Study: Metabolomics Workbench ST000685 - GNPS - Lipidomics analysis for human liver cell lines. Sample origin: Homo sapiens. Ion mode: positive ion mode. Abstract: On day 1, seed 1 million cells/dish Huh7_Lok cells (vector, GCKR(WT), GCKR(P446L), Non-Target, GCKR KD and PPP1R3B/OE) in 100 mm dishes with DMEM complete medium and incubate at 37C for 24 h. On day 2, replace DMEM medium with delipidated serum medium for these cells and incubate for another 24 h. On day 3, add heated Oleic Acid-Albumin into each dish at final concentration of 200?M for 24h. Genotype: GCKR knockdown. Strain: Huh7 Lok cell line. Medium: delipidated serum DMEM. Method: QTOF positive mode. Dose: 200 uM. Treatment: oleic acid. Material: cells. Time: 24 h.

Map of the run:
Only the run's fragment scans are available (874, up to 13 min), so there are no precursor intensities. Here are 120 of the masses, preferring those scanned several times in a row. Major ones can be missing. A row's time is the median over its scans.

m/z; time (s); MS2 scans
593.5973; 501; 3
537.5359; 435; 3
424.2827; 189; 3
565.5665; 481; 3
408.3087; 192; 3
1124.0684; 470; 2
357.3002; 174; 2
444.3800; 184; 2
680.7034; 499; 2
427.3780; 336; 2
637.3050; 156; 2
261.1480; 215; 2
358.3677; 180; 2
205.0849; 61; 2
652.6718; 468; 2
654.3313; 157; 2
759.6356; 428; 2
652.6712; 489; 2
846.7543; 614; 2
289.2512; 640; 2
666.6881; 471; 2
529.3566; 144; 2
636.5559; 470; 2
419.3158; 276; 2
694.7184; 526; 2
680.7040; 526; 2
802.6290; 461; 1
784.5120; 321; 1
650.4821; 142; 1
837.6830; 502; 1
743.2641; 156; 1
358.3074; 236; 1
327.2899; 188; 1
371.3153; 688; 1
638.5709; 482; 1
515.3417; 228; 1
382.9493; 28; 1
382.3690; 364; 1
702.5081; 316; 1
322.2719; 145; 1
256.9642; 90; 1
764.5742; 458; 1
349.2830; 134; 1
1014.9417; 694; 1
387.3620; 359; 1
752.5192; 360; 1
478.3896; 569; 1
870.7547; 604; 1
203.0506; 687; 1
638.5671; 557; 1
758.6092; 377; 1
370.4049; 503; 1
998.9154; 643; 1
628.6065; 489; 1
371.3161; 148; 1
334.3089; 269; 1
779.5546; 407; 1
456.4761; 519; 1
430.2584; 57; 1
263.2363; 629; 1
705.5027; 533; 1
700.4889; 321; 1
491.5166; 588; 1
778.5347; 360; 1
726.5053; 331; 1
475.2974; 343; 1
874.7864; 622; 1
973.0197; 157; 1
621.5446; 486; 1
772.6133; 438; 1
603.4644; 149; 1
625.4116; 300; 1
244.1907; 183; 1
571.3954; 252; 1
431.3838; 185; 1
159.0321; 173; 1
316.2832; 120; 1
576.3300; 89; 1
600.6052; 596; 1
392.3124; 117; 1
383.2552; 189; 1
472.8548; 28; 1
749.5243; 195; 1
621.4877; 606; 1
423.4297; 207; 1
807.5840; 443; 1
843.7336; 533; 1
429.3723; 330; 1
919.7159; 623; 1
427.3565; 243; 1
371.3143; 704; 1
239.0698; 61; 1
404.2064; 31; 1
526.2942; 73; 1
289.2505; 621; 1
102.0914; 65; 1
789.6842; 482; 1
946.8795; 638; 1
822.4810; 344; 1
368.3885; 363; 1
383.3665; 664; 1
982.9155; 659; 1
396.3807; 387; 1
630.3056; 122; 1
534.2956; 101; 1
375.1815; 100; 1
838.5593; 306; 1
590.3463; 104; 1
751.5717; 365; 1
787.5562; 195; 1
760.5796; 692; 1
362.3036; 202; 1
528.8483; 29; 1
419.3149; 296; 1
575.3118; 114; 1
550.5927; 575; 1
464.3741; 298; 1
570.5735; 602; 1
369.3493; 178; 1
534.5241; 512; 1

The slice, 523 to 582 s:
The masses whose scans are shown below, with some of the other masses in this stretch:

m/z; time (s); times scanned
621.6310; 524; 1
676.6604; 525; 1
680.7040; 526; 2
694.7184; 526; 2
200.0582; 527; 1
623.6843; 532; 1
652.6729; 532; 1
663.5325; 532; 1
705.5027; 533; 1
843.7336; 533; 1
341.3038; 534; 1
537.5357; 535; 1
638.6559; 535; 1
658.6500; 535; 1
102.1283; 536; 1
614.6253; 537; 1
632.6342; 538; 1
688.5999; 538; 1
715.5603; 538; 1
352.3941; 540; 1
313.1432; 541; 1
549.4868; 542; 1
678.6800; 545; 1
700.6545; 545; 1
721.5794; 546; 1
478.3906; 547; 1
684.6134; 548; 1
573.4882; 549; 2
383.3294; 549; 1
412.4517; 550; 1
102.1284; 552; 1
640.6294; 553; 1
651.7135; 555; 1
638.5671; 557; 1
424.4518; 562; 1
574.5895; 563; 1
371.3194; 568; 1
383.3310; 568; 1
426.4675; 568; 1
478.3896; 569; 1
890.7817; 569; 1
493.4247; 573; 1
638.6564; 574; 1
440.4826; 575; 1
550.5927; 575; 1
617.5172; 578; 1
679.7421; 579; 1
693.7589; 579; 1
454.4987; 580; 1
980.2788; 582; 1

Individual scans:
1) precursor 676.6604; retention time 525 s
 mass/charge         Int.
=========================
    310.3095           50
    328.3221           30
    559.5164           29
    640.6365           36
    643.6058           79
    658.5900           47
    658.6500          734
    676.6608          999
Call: A weak lead: Cer 44:2;O2, C44H85NO3, [M+H]+.
Annotated peaks:
676.6608 C44H86NO3+ precursor
658.6500 C44H84NO2+ loss of H2O
640.6365 C44H82NO+ loss of 2 H2O
328.3221 C20H42NO2+
310.3095 C20H40NO+

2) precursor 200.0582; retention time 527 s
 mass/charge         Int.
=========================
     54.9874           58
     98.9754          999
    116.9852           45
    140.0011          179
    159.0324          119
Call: Probably not a sample metabolite as such: calcium adduct ion, CaC7H14NO3+.

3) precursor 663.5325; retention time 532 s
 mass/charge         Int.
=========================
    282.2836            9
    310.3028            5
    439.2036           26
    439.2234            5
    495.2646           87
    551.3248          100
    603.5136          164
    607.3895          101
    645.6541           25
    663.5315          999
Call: Ion formula probably C39H76KO5+. This ion alone may not settle the call.

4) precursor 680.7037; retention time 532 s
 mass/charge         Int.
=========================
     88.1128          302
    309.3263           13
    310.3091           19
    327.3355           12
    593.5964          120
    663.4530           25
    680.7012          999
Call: Fragments with one fitting formula: 88.1128 C5H14N+. Ranked ion formulas (unconfirmed): C43H90N3O2+ 0.11. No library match.

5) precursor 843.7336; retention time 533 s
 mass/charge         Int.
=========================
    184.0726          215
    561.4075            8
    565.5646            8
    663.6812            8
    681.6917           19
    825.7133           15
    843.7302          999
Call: [M+H]+ of SM 44:1;O2, C49H99N2O6P (rule-based lipid annotation).
Annotated peaks:
843.7302 C49H100N2O6P+ precursor
681.6917 C48H89O+
184.0726 C5H15NO4P+

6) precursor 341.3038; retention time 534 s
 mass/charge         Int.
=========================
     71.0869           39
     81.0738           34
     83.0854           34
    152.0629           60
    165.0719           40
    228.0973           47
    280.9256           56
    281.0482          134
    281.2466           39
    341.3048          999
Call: Ion formula C21H41O3+; adduct and structure open. A better scan would help confirm this.

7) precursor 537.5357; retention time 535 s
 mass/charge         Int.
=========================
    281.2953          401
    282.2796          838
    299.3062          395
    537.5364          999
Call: Tentatively N-[2-(hexadecanoylamino)ethyl]hexadecanamide, CCCCCCCCCCCCCCCC(=O)NCCNC(=O)CCCCCCCCCCCCCCC or a related isomer (C34H68N2O2, [M+H]+). Class: Fatty Acyls.
Structure candidates for C34H68N2O2 [M+H]+, most likely first:
0.42 N-[2-(hexadecanoylamino)ethyl]hexadecanamide, CCCCCCCCCCCCCCCC(=O)NCCNC(=O)CCCCCCCCCCCCCCC
0.04 2-hexyl-N-[2-(2-hexyldecanoylamino)ethyl]decanamide, CCCCCCCCC(CCCCCC)C(=O)NCCNC(=O)C(CCCCCC)CCCCCCCC
0.54 something else
Annotated peaks:
537.5364 C34H69N2O2+ precursor
299.3062 C18H39N2O+
282.2796 C18H36NO+
281.2953 C18H37N2+

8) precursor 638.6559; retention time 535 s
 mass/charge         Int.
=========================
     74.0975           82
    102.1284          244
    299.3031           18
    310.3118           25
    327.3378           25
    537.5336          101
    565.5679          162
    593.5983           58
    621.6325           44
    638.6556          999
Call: Mass differences fit C2H7N to 593.5983. Fragments with one fitting formula: 102.1284 C6H16N+. Ranked ion formulas (unconfirmed): C40H84N3O2+ 0.26. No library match.

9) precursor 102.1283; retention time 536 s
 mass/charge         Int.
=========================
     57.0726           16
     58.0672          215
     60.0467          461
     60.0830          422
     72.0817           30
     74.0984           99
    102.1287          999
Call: Ion formula probably C6H16N+.

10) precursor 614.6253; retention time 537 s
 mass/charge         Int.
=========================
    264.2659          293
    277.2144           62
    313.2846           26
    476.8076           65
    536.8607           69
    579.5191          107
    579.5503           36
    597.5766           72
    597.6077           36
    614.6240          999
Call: Ion formula C42H80NO+; adduct and structure open. A better scan would help confirm this.

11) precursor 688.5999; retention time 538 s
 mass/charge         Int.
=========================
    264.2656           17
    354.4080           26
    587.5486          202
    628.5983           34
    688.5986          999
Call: A weak lead: Cer 42:1;O2, C42H83NO3, [M+K]+. This ion alone may not settle the call.
Annotated peaks:
688.5986 C42H83KNO3+ precursor
587.5486 C38H76KO+
354.4080 C24H52N+

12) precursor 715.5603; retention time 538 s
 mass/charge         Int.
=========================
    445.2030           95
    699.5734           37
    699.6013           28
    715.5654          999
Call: Ion formula probably C43H80KO5+. This ion alone may not settle the call.

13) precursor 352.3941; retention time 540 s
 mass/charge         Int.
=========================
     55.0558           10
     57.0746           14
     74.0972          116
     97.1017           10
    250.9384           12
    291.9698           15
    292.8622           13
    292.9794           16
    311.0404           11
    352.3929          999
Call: Fragments with one fitting formula: 97.1017 C7H13+, 74.0972 C4H12N+. Ranked ion formulas (unconfirmed): C24H50N+ 0.09. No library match.

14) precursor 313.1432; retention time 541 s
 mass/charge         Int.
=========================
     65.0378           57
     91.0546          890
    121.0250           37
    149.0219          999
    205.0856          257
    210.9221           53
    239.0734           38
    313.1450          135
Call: Ion formula C19H21O4+; adduct and structure open. Class: Benzene and substituted derivatives. A better scan would help confirm this.
Annotated peaks:
313.1450 C19H21O4+ precursor
205.0856 C12H13O3+
91.0546 C7H7+
65.0378 C5H5+

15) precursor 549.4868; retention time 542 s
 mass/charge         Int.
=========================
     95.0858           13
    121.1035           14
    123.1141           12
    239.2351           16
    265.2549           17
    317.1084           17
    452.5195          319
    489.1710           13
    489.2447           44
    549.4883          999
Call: Ion formula probably C35H65O4+.

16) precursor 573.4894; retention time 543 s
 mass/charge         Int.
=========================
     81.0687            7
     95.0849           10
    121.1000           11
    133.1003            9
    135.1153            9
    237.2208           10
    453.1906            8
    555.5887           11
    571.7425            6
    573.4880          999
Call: Ion formula probably C37H65O4+.
Annotated peaks:
573.4880 C37H65O4+ precursor
237.2208 C16H29O+
133.1003 C10H13+
121.1000 C9H13+
95.0849 C7H11+
81.0687 C6H9+

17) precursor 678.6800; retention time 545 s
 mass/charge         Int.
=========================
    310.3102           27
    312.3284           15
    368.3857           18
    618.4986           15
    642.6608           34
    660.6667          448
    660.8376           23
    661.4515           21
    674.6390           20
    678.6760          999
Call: Likely formula C44H87NO3 ([M+H]+, ion C44H88NO3+). A better scan would help confirm this.
Annotated peaks:
678.6760 C44H88NO3+ precursor
660.6667 C44H86NO2+ loss of H2O
310.3102 C20H40NO+

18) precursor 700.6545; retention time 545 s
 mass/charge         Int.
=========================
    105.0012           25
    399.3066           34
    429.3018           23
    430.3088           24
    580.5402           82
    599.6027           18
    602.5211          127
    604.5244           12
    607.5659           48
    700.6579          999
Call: Ion formula C44H87NNaO3+; adduct and structure open. This ion alone may not settle the call.

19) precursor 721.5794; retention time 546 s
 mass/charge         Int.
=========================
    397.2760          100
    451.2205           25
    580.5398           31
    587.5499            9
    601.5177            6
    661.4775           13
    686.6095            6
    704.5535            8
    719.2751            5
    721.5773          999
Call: Ion formula probably C45H78NaO5+.

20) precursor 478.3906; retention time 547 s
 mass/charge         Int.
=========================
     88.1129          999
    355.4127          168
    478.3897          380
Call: Ion formula probably C29H52NO4+.
Annotated peaks:
478.3897 C29H52NO4+ precursor
88.1129 C5H14N+

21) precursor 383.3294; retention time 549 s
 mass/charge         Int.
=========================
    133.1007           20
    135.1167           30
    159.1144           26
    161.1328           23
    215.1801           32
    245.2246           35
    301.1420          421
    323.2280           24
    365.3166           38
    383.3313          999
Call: Ion formula probably C27H43O+. A better scan would help confirm this.

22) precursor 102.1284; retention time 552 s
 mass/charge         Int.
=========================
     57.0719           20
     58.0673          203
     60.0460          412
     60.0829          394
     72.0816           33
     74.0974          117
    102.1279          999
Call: Ion formula probably C6H16N+.

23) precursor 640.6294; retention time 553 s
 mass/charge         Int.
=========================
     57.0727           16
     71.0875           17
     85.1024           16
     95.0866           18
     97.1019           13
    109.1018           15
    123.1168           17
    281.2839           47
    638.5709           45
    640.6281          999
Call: Fragments with one fitting formula: 123.1168 C9H15+, 109.1018 C8H13+, 97.1019 C7H13+, 95.0866 C7H11+. Formula: undetermined. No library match.

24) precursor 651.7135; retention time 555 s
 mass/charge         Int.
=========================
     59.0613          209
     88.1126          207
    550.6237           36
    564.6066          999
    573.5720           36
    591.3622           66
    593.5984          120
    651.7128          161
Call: Fragments with one fitting formula: 88.1126 C5H14N+, 59.0613 C2H7N2+. Ranked ion formulas (unconfirmed): C43H91N2O+ 0.44. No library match.

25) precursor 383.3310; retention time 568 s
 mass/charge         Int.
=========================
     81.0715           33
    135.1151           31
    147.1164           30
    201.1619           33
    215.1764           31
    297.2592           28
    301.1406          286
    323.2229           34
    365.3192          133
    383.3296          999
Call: Ion formula C27H43O+; adduct and structure open.

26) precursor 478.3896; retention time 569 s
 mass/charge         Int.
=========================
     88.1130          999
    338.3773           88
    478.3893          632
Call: Ion formula probably C29H52NO4+. Class: Steroids and steroid derivatives.
Annotated peaks:
478.3893 C29H52NO4+ precursor
338.3773 C23H48N+
88.1130 C5H14N+

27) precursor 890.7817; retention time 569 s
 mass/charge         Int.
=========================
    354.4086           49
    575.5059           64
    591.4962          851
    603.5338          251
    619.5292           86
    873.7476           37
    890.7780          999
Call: Ion formula probably C55H104NO7+.
Annotated peaks:
890.7780 C55H104NO7+ precursor
873.7476 C55H101O7+ loss of NH3
619.5292 C39H71O5+
603.5338 C39H71O4+
591.4962 C37H67O5+
575.5059 C37H67O4+
354.4086 C24H52N+

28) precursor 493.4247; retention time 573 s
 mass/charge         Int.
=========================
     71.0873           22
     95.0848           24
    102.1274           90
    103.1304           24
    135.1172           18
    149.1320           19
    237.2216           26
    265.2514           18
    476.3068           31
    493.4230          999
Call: Ion formula probably C31H57O4+. A better scan would help confirm this.

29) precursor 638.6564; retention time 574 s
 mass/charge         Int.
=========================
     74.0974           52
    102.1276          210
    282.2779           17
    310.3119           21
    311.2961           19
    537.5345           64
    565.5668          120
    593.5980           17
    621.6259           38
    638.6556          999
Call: Mass differences fit NH3 to 621.6259. Fragments with one fitting formula: 102.1276 C6H16N+, 74.0974 C4H12N+. Ranked ion formulas (unconfirmed): C40H84N3O2+ 0.16. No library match.

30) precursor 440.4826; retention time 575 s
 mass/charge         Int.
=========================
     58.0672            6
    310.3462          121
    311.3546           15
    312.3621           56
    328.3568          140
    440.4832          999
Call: Ion formula C29H62NO+; adduct and structure open.
Annotated peaks:
440.4832 C29H62NO+ precursor
328.3568 C21H46NO+
312.3621 C21H46N+
310.3462 C21H44N+

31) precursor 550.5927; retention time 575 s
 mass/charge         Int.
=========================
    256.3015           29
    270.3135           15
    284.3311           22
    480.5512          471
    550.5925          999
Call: Ion formula C37H76NO+; adduct and structure open.
Annotated peaks:
550.5925 C37H76NO+ precursor
480.5512 C33H70N+ loss of C4H6O
284.3311 C19H42N+

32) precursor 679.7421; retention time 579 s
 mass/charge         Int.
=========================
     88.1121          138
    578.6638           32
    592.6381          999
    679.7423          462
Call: Fragments with one fitting formula: 88.1121 C5H14N+. Ranked ion formulas (unconfirmed): C45H95N2O+ 0.32. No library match.

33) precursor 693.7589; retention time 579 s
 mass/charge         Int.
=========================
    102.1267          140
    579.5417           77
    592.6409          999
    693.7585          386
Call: Likely inorganic or metal-containing ion.

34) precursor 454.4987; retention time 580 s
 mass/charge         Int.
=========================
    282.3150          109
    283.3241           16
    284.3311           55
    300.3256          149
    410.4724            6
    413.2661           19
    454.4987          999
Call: Likely formula C30H64NO ([M]+, ion C30H64NO+).
Annotated peaks:
454.4987 C30H64NO+ precursor
300.3256 C19H42NO+
284.3311 C19H42N+
282.3150 C19H40N+

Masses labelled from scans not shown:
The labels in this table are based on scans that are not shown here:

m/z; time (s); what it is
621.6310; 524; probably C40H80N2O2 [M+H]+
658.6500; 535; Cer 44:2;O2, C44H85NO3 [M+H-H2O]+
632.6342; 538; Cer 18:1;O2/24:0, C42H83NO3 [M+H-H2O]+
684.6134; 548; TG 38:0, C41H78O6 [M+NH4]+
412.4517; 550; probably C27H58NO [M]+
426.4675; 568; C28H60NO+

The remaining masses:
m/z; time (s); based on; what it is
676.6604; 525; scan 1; tentatively Cer 44:2;O2, C44H85NO3 [M+H]+
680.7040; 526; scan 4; unknown
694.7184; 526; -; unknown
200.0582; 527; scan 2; probably a calcium adduct ion
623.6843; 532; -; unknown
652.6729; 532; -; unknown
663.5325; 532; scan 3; tentatively C39H76KO5+
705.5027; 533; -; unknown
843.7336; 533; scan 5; SM 44:1;O2, C49H99N2O6P [M+H]+
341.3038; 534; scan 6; probably C21H41O3+
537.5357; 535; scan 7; tentatively N-[2-(hexadecanoylamino)ethyl]hexadecanamide or an isomer, C34H68N2O2 [M+H]+, usually a lab contaminant
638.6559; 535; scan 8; unknown
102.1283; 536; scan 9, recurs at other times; tentatively C6H16N+ (perhaps background, or a peak's tail)
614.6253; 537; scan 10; probably C42H80NO+
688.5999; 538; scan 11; tentatively Cer 42:1;O2, C42H83NO3 [M+K]+
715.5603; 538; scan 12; tentatively C43H80KO5+
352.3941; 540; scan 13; unknown
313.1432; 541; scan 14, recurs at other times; probably C19H21O4+ (perhaps background, or a peak's tail)
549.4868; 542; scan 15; tentatively C35H65O4+
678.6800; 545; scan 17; probably C44H87NO3 [M+H]+
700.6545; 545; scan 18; probably C44H87NNaO3+
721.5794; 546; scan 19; tentatively C45H78NaO5+
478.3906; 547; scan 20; tentatively C29H52NO4+
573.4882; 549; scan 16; tentatively C37H65O4+
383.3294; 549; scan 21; tentatively C27H43O+
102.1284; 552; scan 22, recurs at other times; tentatively C6H16N+ (perhaps background, or a peak's tail)
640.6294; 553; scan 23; unknown
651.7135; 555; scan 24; unknown
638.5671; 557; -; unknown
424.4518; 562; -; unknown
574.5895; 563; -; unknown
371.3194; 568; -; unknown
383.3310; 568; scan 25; probably C27H43O+
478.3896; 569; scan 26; tentatively C29H52NO4+
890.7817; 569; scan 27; tentatively C55H104NO7+
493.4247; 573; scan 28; tentatively C31H57O4+
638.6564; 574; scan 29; unknown
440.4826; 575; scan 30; C29H62NO+
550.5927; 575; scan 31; C37H76NO+
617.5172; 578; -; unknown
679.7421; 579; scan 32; unknown
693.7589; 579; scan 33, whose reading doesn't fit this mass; unknown
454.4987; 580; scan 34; probably C30H64NO [M]+
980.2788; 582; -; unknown